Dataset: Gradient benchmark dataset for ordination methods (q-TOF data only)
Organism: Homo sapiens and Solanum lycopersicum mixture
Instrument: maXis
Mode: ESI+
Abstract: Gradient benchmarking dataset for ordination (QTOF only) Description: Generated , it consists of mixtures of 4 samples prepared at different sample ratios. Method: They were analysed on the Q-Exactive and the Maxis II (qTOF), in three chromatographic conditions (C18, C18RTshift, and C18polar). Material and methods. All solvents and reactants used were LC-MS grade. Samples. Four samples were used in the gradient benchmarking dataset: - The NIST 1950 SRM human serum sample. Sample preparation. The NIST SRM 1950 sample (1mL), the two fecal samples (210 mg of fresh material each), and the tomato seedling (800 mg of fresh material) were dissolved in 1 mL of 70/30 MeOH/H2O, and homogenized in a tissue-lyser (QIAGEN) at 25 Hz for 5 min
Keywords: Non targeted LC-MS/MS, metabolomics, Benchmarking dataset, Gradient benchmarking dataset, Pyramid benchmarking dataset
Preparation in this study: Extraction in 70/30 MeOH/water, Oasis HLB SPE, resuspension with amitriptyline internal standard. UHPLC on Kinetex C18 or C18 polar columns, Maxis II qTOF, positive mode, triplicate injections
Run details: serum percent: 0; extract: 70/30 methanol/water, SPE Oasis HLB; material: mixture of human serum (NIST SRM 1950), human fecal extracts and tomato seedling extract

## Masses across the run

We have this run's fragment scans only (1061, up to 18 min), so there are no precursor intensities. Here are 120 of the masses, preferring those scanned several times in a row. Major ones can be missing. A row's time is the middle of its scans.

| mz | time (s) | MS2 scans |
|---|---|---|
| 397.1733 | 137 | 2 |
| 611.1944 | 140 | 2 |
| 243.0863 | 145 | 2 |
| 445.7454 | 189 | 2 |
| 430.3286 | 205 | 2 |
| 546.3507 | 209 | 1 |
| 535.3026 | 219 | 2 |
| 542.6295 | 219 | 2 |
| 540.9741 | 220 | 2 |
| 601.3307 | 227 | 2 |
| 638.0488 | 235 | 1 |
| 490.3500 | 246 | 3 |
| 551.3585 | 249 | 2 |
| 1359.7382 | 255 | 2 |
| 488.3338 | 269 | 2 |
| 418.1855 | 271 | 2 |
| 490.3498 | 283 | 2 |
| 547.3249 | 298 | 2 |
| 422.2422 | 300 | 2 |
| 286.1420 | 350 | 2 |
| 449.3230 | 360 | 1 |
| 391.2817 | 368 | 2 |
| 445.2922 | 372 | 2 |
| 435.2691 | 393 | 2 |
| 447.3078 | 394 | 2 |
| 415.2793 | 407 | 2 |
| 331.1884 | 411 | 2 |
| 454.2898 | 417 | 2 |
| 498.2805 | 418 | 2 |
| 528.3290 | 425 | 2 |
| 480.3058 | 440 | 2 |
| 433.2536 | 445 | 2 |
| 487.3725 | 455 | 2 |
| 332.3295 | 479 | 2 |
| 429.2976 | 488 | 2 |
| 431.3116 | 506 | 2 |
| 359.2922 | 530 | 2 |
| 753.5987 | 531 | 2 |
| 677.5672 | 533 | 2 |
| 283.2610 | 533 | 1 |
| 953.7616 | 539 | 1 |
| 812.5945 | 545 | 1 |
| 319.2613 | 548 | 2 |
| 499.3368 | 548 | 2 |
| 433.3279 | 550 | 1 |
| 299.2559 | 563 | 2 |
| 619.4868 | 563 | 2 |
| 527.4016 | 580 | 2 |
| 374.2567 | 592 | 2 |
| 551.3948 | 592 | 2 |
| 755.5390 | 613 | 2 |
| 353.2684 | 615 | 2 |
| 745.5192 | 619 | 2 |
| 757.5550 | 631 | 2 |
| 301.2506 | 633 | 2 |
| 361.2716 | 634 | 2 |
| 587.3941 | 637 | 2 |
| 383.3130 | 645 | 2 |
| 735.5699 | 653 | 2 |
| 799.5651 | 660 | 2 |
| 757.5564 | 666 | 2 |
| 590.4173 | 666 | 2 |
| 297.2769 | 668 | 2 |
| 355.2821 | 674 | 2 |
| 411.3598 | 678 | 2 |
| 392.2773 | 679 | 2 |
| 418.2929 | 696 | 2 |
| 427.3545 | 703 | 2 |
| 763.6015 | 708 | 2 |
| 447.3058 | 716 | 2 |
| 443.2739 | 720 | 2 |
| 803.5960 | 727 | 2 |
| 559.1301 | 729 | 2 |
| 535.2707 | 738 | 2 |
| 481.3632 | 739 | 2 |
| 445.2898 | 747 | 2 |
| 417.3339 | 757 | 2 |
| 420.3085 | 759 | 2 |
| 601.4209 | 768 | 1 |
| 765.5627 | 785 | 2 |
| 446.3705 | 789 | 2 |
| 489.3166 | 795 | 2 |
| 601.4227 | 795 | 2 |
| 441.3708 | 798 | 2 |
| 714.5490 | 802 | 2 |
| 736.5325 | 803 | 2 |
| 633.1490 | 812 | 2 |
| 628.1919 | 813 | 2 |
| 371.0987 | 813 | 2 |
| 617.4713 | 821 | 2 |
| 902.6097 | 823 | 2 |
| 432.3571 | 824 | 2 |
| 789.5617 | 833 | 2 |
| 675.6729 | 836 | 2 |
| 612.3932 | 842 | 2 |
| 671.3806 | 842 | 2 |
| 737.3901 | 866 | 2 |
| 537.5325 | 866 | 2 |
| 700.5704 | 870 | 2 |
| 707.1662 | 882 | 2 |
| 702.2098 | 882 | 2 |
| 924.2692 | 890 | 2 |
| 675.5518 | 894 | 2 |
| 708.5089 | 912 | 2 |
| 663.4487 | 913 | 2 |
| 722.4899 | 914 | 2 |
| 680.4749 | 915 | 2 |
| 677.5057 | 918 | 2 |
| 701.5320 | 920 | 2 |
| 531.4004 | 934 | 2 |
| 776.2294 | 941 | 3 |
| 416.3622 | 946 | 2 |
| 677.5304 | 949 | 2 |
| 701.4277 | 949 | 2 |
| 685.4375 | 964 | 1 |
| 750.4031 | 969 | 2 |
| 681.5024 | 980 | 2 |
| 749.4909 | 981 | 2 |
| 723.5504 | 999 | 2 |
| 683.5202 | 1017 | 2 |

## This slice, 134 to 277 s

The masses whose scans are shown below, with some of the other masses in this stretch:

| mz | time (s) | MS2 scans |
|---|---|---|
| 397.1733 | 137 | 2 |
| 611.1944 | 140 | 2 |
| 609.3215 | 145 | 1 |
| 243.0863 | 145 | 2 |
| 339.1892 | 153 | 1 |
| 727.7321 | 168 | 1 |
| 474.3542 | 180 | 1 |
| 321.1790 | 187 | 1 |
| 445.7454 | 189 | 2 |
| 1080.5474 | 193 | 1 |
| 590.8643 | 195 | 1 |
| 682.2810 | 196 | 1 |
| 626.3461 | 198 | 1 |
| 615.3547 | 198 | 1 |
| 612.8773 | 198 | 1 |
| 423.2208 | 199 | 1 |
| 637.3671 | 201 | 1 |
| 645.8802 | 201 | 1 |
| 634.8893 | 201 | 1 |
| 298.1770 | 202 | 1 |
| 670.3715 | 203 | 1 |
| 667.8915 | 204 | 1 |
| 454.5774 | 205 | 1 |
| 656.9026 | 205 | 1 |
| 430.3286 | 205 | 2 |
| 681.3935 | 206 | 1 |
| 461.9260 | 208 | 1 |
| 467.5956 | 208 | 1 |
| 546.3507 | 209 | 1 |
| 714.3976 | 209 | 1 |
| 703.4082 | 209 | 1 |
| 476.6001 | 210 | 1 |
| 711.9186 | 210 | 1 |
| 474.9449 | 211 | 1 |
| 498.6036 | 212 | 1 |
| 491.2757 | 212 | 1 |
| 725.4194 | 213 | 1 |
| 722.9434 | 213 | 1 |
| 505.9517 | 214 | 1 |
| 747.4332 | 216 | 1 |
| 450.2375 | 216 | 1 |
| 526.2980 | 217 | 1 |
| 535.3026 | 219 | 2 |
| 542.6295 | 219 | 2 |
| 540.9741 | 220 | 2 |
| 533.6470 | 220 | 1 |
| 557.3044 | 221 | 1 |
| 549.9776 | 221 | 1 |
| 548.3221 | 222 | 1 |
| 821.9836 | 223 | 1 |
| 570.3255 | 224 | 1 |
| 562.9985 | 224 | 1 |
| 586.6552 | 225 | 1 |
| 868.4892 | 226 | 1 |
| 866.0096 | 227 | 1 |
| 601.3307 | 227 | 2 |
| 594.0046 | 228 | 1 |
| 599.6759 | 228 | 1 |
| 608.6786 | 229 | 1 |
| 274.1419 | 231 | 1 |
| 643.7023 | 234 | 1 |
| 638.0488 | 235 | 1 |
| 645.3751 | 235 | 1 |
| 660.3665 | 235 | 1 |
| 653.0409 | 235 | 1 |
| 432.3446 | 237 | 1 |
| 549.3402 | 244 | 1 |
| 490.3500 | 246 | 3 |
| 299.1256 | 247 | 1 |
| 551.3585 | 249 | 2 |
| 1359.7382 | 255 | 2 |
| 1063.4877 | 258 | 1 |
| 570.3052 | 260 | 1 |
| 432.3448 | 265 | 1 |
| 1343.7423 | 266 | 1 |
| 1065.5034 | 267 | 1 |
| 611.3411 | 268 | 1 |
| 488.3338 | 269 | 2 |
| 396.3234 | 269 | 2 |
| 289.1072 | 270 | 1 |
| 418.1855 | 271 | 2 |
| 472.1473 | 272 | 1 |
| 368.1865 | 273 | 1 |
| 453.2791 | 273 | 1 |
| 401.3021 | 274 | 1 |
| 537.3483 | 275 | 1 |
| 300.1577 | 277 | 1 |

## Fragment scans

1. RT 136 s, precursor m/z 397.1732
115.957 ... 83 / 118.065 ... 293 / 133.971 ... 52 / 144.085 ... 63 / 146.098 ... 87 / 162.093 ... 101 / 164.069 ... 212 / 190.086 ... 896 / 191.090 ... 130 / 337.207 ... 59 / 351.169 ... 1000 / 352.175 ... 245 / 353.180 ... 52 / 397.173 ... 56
Tentatively Benazeprilat, O=C(O)CN1C(=O)C(NC(CCc2ccccc2)C(=O)O)CCc2ccccc21 or a related isomer (C22H24N2O5, [M+H]+). This scan alone may not settle the call. Estimated probability 0.52.
Peaks:
- m/z 118.065 C8H8N+
- m/z 164.069 C9H10NO2+
- m/z 190.086 C11H12NO2+
- m/z 351.169 C21H23N2O3+ (CH2O2 lost)
- m/z 397.173 C22H25N2O5+ precursor

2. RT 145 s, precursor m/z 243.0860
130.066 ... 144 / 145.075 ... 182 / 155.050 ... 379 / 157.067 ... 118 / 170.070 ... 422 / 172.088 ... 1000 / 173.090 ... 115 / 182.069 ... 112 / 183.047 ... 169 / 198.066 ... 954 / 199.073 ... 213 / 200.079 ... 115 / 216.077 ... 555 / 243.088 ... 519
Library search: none. No formula scored well. Small ions: 170.070 C10H8N3+, 145.075 C9H9N2+.

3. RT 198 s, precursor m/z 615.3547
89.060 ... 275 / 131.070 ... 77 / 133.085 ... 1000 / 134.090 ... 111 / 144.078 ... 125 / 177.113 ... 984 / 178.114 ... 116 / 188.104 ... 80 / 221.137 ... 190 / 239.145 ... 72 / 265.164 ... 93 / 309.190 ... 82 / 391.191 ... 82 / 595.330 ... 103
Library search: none. No formula scored well. Small ions: 133.085 C6H13O3+, 131.070 C6H11O3+, 89.060 C4H9O2+.

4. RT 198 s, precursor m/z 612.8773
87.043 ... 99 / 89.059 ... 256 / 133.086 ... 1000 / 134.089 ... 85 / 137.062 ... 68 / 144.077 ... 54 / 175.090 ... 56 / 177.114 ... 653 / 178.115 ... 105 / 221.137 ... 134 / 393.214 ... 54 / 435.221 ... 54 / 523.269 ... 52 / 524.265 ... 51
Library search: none. No formula scored well. Small ions: 133.086 C6H13O3+, 89.059 C4H9O2+, 87.043 C4H7O2+.

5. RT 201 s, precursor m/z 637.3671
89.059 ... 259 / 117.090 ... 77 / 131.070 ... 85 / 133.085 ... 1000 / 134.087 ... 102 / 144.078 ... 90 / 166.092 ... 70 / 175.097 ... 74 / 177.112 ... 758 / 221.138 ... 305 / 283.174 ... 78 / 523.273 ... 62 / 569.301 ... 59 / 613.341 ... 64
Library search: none. No formula scored well. Small ions: 133.085 C6H13O3+, 131.070 C6H11O3+, 117.090 C6H13O2+, 89.059 C4H9O2+.

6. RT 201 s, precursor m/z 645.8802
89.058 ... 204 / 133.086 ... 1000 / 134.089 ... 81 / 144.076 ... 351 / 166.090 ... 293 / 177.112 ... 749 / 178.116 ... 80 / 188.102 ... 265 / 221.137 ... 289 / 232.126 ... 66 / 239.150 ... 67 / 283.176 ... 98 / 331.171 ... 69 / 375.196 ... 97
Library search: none. No formula scored well. Small ions: 144.076 C5H10N3O2+, 133.086 C6H13O3+.

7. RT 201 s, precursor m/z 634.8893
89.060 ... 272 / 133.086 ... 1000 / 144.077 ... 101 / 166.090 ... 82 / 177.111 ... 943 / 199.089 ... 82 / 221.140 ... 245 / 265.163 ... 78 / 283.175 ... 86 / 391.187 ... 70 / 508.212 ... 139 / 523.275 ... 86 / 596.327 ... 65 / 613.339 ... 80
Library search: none. No formula scored well. Small ions: 133.086 C6H13O3+, 89.060 C4H9O2+.

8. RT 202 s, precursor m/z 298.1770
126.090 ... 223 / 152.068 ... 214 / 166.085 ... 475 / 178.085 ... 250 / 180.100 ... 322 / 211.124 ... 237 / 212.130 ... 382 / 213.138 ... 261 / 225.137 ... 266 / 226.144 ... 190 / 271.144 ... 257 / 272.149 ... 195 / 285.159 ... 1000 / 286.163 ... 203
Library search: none. No formula scored well.

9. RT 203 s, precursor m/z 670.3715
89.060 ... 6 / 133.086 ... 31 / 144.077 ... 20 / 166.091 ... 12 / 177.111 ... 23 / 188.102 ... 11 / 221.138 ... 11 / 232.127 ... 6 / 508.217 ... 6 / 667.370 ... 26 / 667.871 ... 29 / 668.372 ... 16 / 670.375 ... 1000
Best ion formula, uncertain: C32H57NNaO12+. This ion alone may not settle the call.

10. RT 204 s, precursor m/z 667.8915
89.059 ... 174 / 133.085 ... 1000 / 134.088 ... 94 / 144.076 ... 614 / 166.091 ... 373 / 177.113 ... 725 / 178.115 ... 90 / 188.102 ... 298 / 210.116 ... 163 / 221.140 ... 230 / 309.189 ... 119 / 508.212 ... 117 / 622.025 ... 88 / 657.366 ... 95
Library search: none. No formula scored well. Small ions: 144.076 C5H10N3O2+, 133.085 C6H13O3+, 89.059 C4H9O2+.

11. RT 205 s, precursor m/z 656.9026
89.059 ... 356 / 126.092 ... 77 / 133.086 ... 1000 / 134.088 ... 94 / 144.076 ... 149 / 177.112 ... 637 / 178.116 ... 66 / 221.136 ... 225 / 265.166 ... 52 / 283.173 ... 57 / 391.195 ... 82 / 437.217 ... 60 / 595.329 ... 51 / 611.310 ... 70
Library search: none. No formula scored well. Small ions: 144.076 C5H10N3O2+, 133.086 C6H13O3+, 89.059 C4H9O2+.

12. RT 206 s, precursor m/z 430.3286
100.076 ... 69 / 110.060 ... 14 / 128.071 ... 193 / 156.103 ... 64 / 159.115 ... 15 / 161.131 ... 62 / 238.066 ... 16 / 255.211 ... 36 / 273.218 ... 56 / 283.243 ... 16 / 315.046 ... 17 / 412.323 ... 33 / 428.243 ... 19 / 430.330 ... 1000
Best ion formula, uncertain: C27H44NO3+. This scan alone may not settle the call. Estimated probability 0.89.
Peaks:
- m/z 100.076 C5H10NO+
- m/z 110.060 C6H8NO+
- m/z 128.071 C6H10NO2+
- m/z 161.131 C12H17+
- m/z 430.330 C27H44NO3+ precursor

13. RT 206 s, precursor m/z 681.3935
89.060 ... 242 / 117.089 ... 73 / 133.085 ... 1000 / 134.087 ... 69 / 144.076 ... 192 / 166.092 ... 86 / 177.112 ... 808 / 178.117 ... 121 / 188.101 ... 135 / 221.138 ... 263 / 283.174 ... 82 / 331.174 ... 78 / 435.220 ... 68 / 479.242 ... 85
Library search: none. No formula scored well. Small ions: 144.076 C5H10N3O2+, 133.085 C6H13O3+, 89.060 C4H9O2+.

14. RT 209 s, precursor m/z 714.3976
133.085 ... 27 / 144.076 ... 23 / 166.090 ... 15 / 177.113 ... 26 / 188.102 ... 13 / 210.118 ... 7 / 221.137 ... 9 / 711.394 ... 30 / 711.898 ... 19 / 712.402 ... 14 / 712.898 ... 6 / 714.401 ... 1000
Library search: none. No formula scored well. Small ions: 144.076 C5H10N3O2+, 133.085 C6H13O3+.

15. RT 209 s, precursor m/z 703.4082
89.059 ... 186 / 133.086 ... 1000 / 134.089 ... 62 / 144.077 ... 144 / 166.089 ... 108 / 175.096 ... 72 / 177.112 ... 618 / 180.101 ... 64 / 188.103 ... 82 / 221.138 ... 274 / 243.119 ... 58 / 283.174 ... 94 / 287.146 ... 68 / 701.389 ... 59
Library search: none. No formula scored well. Small ions: 133.086 C6H13O3+, 89.059 C4H9O2+.

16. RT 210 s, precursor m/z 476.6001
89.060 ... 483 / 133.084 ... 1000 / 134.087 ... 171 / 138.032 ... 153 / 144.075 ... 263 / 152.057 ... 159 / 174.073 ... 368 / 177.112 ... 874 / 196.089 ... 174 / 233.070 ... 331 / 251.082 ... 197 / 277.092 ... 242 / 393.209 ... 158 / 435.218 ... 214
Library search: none. No formula scored well. Small ions: 144.075 C5H10N3O2+, 89.060 C4H9O2+.

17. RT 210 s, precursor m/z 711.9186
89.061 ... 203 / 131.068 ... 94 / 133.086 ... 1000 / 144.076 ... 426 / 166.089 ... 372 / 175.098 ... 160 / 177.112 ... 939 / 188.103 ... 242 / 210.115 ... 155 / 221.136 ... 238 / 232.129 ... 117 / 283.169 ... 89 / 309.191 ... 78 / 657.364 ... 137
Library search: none. No formula scored well. Small ions: 144.076 C5H10N3O2+, 133.086 C6H13O3+.

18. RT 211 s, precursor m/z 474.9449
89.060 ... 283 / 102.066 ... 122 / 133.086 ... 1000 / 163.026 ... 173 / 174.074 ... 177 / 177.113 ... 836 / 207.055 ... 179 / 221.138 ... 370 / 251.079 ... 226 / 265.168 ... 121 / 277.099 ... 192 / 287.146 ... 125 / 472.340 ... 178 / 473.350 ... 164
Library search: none. No formula scored well. Small ions: 133.086 C6H13O3+, 89.060 C4H9O2+.

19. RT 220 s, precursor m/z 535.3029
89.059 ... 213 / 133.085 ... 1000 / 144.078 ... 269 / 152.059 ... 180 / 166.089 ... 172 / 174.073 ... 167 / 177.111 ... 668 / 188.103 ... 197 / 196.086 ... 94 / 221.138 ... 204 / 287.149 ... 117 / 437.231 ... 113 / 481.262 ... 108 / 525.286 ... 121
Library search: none. No formula scored well. Small ions: 133.085 C6H13O3+, 89.059 C4H9O2+.

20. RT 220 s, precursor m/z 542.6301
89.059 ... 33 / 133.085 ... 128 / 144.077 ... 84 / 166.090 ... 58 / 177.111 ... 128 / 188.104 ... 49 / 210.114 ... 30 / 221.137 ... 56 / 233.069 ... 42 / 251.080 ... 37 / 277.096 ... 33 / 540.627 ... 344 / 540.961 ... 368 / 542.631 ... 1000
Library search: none. No formula scored well. Small ions: 133.085 C6H13O3+, 89.059 C4H9O2+.

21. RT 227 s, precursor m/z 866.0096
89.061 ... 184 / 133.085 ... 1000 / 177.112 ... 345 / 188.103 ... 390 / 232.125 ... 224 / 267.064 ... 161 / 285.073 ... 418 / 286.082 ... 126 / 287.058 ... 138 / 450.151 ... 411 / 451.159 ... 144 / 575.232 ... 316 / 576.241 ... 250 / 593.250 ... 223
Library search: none. No formula scored well. Small ions: 133.085 C6H13O3+.

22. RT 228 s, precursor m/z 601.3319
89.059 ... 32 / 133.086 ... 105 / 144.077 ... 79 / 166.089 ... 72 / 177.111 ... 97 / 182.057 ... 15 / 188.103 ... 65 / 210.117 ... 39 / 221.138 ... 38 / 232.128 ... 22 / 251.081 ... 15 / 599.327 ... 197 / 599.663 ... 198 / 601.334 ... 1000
Best ion formula, uncertain: C33H46N4NaO5+. This ion alone may not settle the call.

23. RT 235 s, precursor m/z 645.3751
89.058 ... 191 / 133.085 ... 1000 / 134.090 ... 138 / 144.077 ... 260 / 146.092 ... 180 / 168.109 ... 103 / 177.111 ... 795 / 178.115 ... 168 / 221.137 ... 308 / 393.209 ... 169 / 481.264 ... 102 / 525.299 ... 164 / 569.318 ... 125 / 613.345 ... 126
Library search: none. No formula scored well. Small ions: 146.092 C5H12N3O2+, 133.085 C6H13O3+.

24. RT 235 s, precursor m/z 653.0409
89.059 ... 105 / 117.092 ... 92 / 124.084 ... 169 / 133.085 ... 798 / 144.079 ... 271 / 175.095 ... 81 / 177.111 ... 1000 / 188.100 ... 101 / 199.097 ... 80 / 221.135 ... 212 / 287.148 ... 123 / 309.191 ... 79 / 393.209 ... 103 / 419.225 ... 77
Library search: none. No formula scored well. Small ions: 133.085 C6H13O3+, 89.059 C4H9O2+.

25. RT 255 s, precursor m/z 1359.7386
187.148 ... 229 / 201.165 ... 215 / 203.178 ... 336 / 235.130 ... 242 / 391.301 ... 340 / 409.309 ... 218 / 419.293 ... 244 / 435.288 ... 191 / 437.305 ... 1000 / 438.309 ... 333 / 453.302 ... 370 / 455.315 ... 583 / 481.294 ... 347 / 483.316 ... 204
Likely Coreanoside F1, CC1CCC2(C(=O)OC3OC(CO)C(O)C(O)C3O)CCC3(C)C(=CCC4C5(C)CC(O)C(O)C(C)(C(=O)OC6C(O)CC7(C)C(CCC8(C)C7CC=C7C9C(C(=O)OC%10OC(CO)C(O)C(O)C%10O)(CCC(C)C9(C)O)CCC78C)C6(CO)C(=O)O)C5CCC43C)C2C1(C)O or a close isomer (C72H110O24, [M+H]+). Estimated probability 0.83.
Peaks:
- m/z 187.148 C14H19+
- m/z 203.178 C15H23+
- m/z 409.309 C28H41O2+
- m/z 419.293 C29H39O2+
- m/z 435.288 C29H39O3+
- m/z 437.305 C29H41O3+
- m/z 453.302 C22H45O9+
- m/z 455.315 C29H43O4+
- m/z 481.294 C30H41O5+
- m/z 483.316 C23H47O10+
Candidates for C72H110O24 [M+H]+, with the chance of each:
- Coreanoside F1, CC1CCC2(C(=O)OC3OC(CO)C(O)C(O)C3O)CCC3(C)C(=CCC4C5(C)CC(O)C(O)C(C)(C(=O)OC6C(O)CC7(C)C(CCC8(C)C7CC=C7C9C(C(=O)OC%10OC(CO)C(O)C(O)C%10O)(CCC(C)C9(C)O)CCC78C)C6(CO)C(=O)O)C5CCC43C)C2C1(C)O: 0.26
- CC1(C)CCC2(C(=O)OC3OC(CO)C(O)C(O)C3O)CCC3(C)C(=CCC4C5(C)CC(O)C(O)C(C)(C(=O)OC6C(O)CC7(C)C(CCC8(C)C7CC=C7C9C(O)C(C)(C)CCC9(C(=O)OC9OC(CO)C(O)C(O)C9O)CCC78C)C6(CO)C(=O)O)C5CCC43C)C2C1O: 0.07
- something else: 0.67

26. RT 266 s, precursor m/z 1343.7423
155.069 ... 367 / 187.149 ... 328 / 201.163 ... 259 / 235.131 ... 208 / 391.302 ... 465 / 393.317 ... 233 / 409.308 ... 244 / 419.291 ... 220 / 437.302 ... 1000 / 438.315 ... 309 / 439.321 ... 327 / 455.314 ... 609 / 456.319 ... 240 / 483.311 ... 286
C72H111O23+; most likely C72H110O23 as [M+H]+. No structure assigned. Estimated probability 0.77.
Peaks:
- m/z 155.069 C8H11O3+
- m/z 201.163 C15H21+
- m/z 235.131 C14H19O3+
- m/z 391.302 C21H43O6+
- m/z 409.308 C28H41O2+
- m/z 419.291 C29H39O2+
- m/z 437.302 C29H41O3+
- m/z 455.314 C29H43O4+
Candidates for C72H110O23 [M+H]+, with the chance of each:
- CC1CCC2(C(=O)OC3OC(CO)C(O)C(O)C3O)CCC3(C)C(=CCC4C5(C)CC(O)C(O)C(C)(C(=O)OC6C(O)CC7(C)C(CCC8(C)C7CC=C7C9C(C(=O)OC%10OC(CO)C(O)C(O)C%10O)(CCC(C)C9(C)O)CCC78C)C6(C)C(=O)O)C5CCC43C)C2C1(C)O: 0.18
- CC1CCC2(C(=O)OC3OC(CO)C(O)C(O)C3O)CCC3(C)C(=CCC4C5(C)CC(O)C(OC(=O)C6(C)C(O)C(O)CC7(C)C6CCC6(C)C7CC=C7C8C(O)C(C)(C)CCC8(C(=O)OC8OC(CO)C(O)C(O)C8O)CCC76C)C(C)(C(=O)O)C5CCC43C)C2C1(C)O: 0.10
- CC1CCC2(C(=O)OC3OC(CO)C(O)C(O)C3O)CCC3(C)C(=CCC4C5(C)CC(O)C(O)C(C)(C(=O)OC6C(O)CC7(C)C(CCC8(C)C7CC=C7C9C(O)C(C)(C)CCC9(C(=O)OC9OC(CO)C(O)C(O)C9O)CCC78C)C6(C)C(=O)O)C5CCC43C)C2C1(C)O: 0.05
- something else: 0.67

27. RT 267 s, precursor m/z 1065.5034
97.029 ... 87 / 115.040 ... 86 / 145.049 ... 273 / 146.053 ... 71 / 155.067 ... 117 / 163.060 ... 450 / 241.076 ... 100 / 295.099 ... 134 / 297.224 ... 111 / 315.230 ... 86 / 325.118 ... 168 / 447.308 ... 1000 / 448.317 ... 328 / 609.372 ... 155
C50H81O24+; most likely C50H80O24 as [M+H]+. No structure assigned. Estimated probability 0.91. Likely class: Steroids and steroid derivatives. This scan alone may not settle the call.
Peaks:
- m/z 145.049 C6H9O4+
- m/z 163.060 C6H11O5+
- m/z 315.230 C21H31O2+
- m/z 447.308 C27H43O5+
- m/z 448.317 C27H44O5+•
Candidates for C50H80O24 [M+H]+, with the chance of each:
- CC1CCC2(OC1)OC1CC3C4CCC5CC(OC6OC(CO)C(OC7OC(CO)C(O)C(OC8OCC(O)C(O)C8O)C7OC7OC(CO)C(O)C(O)C7O)C(O)C6O)C(O)CC5(C)C4CC(=O)C3(C)C1C2C: 0.09
- CC1CCC2(OC1)OC1CC3C4CC(O)C5CC(OC6OC(CO)C(OC7OC(CO)C(OC8OCC(O)C(O)C8O)C(O)C7OC7OC(CO)C(O)C(O)C7O)C(O)C6O)CCC5(C)C4CC(=O)C3(C)C1C2C: 0.04
- CC1CCC2(OC1)OC1CC3C4CC(O)C5CC(OC6OC(CO)C(OC7OC(CO)C(O)C(OC8OCC(O)C(O)C8O)C7OC7OC(CO)C(O)C(O)C7O)C(O)C6O)CCC5(C)C4CC(=O)C3(C)C1C2C: 0.03
- something else: 0.84

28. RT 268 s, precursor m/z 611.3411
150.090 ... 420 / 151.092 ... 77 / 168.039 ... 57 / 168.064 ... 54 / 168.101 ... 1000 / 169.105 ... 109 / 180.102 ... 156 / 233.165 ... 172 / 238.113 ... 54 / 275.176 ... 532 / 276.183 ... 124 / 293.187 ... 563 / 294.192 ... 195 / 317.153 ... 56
C33H47N4O7+; most likely C33H46N4O7 as [M+H]+. No structure assigned. Estimated probability 0.81. Likely class: Tetrapyrroles and derivatives.
Peaks:
- m/z 150.090 C9H12NO+
- m/z 168.064 C8H10NO3+
- m/z 168.101 C9H14NO2+
- m/z 180.102 C10H14NO2+
- m/z 275.176 C16H23N2O2+
- m/z 276.183 C16H24N2O2+•
- m/z 293.187 C19H23N3+•
- m/z 317.153 C22H21O2+

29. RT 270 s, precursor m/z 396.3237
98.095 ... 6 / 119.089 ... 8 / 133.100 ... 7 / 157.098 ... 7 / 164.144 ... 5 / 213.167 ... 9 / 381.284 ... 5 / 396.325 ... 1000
The ion is C27H42NO+. Possibly formed in the source.

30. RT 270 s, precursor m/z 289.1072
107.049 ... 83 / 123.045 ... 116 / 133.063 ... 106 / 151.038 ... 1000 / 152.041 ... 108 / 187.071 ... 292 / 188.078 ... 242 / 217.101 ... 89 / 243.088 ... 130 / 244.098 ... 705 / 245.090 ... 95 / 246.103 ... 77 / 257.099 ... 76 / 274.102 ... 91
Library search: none. No formula scored well. Small ions: 107.049 C7H7O+.

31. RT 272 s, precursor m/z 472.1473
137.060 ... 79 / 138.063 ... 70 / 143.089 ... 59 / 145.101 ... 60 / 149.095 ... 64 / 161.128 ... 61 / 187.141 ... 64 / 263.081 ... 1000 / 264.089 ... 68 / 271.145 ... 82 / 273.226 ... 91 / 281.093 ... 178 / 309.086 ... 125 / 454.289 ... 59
Best ion formula, uncertain: C26H22N3O6+. Estimated probability 0.54.
Peaks:
- m/z 145.101 C11H13+
- m/z 149.095 C10H13O+
- m/z 263.081 C16H11N2O2+
- m/z 281.093 C19H11N3+•
- m/z 309.086 C17H13N2O4+ (C9H9NO2 lost)

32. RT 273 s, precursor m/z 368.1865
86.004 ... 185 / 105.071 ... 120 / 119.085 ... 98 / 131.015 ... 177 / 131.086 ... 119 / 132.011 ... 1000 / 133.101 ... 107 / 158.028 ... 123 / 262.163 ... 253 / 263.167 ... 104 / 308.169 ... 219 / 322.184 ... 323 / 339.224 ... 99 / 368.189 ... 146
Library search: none. No formula scored well. Small ions: 119.085 C9H11+.

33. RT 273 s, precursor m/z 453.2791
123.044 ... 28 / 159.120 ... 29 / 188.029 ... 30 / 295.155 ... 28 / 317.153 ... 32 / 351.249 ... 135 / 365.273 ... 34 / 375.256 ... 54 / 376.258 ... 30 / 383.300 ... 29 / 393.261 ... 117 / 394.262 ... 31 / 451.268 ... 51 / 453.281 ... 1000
Best ion formula, uncertain: C23H42NaO7+.

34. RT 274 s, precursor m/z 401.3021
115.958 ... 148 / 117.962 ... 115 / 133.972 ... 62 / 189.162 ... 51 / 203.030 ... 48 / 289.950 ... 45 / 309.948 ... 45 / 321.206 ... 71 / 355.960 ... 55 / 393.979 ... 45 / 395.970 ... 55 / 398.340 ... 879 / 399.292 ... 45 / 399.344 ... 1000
Best ion formula, uncertain: C26H41O3+. Much of the strong signal is not assigned to this ion.

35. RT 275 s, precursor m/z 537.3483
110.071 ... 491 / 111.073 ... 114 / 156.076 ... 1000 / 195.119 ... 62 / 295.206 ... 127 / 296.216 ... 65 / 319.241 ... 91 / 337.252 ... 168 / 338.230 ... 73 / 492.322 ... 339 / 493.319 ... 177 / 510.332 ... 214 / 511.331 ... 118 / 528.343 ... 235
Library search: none. No formula scored well. Small ions: 156.076 C6H10N3O2+, 110.071 C5H8N3+.

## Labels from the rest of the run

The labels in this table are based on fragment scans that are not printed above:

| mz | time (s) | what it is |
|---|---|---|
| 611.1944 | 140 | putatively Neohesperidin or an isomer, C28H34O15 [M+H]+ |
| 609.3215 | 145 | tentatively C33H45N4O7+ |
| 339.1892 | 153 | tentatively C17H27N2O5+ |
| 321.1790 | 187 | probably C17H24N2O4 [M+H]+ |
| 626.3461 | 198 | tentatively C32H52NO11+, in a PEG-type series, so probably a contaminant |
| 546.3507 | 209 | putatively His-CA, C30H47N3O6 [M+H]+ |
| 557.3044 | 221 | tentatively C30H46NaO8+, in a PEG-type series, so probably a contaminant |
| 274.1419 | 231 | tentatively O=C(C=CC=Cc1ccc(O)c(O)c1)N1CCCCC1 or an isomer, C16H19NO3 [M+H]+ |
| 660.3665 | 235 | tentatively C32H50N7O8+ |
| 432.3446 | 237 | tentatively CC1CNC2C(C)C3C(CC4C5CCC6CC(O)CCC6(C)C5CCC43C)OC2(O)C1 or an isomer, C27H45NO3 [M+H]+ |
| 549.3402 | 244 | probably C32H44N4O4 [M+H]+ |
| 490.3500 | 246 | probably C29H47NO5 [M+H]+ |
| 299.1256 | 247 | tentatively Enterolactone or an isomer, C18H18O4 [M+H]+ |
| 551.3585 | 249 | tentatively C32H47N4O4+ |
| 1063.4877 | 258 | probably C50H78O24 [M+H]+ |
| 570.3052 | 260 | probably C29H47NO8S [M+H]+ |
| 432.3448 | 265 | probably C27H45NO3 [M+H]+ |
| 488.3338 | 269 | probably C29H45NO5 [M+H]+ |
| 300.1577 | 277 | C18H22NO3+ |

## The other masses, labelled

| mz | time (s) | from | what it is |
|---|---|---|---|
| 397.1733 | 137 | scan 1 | tentatively Benazeprilat or an isomer, C22H24N2O5 [M+H]+ |
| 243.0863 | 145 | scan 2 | unlabelled |
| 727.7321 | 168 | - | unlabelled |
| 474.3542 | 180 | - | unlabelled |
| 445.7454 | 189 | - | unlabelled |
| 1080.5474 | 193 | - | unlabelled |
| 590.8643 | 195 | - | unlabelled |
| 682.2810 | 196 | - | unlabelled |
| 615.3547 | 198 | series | probably a PEG-type polymer or detergent, in a series with steps of C2H4O |
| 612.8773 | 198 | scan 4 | unlabelled |
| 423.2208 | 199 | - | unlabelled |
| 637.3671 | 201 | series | probably a PEG-type polymer or detergent, in a series with steps of C2H4O |
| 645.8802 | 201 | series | probably a PEG-type polymer or detergent, in a series with steps of C2H4O |
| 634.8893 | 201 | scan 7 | unlabelled |
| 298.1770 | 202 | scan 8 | unlabelled |
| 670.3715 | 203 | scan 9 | tentatively C32H57NNaO12+, in a PEG-type series, so probably a contaminant |
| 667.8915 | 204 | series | probably a PEG-type polymer or detergent, in a series with steps of C2H4O |
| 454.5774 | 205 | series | probably a PEG-type polymer or detergent, in a series with steps of C2H4O |
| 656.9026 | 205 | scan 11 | unlabelled |
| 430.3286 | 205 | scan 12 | tentatively C27H44NO3+ |
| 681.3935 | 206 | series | probably a PEG-type polymer or detergent, in a series with steps of C2H4O |
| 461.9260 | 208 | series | probably a PEG-type polymer or detergent, in a series with steps of C2H4O |
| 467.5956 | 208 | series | probably a PEG-type polymer or detergent, in a series with steps of C2H4O |
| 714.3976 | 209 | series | probably a PEG-type polymer or detergent, in a series with steps of C2H4O |
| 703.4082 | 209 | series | probably a PEG-type polymer or detergent, in a series with steps of C2H4O |
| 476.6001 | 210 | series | probably a PEG-type polymer or detergent, in a series with steps of C2H4O |
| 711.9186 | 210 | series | probably a PEG-type polymer or detergent, in a series with steps of C2H4O |
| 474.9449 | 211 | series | probably a PEG-type polymer or detergent, in a series with steps of C2H4O |
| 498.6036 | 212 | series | probably a PEG-type polymer or detergent, in a series with steps of C2H4O |
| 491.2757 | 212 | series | probably a PEG-type polymer or detergent, in a series with steps of C2H4O |
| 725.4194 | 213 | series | probably a PEG-type polymer or detergent, in a series with steps of C2H4O |
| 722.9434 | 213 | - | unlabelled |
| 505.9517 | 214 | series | probably a PEG-type polymer or detergent, in a series with steps of C2H4O |
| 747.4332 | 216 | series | probably a PEG-type polymer or detergent, in a series with steps of C2H4O |
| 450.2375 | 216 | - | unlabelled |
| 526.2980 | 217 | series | probably a PEG-type polymer or detergent, in a series with steps of C2H4O |
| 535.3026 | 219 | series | probably a PEG-type polymer or detergent, in a series with steps of C2H4O |
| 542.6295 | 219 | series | probably a PEG-type polymer or detergent, in a series with steps of C2H4O |
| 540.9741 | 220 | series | probably a PEG-type polymer or detergent, in a series with steps of C2H4O |
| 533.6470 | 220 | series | probably a PEG-type polymer or detergent, in a series with steps of C2H4O |
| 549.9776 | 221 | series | probably a PEG-type polymer or detergent, in a series with steps of C2H4O |
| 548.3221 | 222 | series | probably a PEG-type polymer or detergent, in a series with steps of C2H4O |
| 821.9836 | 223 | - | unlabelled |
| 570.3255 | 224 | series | probably a PEG-type polymer or detergent, in a series with steps of C2H4O |
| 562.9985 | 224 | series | probably a PEG-type polymer or detergent, in a series with steps of C2H4O |
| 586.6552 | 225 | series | probably a PEG-type polymer or detergent, in a series with steps of C2H4O |
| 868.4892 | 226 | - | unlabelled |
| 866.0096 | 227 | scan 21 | unlabelled |
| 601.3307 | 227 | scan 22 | tentatively C33H46N4NaO5+ |
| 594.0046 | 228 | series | probably a PEG-type polymer or detergent, in a series with steps of C2H4O |
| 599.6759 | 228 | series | probably a PEG-type polymer or detergent, in a series with steps of C2H4O |
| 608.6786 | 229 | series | probably a PEG-type polymer or detergent, in a series with steps of C2H4O |
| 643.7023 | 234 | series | probably a PEG-type polymer or detergent, in a series with steps of C2H4O |
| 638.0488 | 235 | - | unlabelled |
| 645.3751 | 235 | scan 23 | unlabelled |
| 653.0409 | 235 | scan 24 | unlabelled |
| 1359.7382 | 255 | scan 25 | likely Coreanoside F1 or an isomer, C72H110O24 [M+H]+ |
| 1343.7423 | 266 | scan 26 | probably C72H110O23 [M+H]+ |
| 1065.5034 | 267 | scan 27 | probably C50H80O24 [M+H]+ |
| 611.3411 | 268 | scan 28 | probably C33H46N4O7 [M+H]+ |
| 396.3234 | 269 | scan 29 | probably C27H42NO+ |
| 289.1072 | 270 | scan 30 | unlabelled |
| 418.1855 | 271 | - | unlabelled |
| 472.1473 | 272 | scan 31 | tentatively C26H22N3O6+ |
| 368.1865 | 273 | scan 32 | unlabelled |
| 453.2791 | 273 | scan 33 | tentatively C23H42NaO7+ |
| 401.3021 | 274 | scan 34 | tentatively C26H41O3+ (the spectrum may be mixed) |
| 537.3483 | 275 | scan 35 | unlabelled |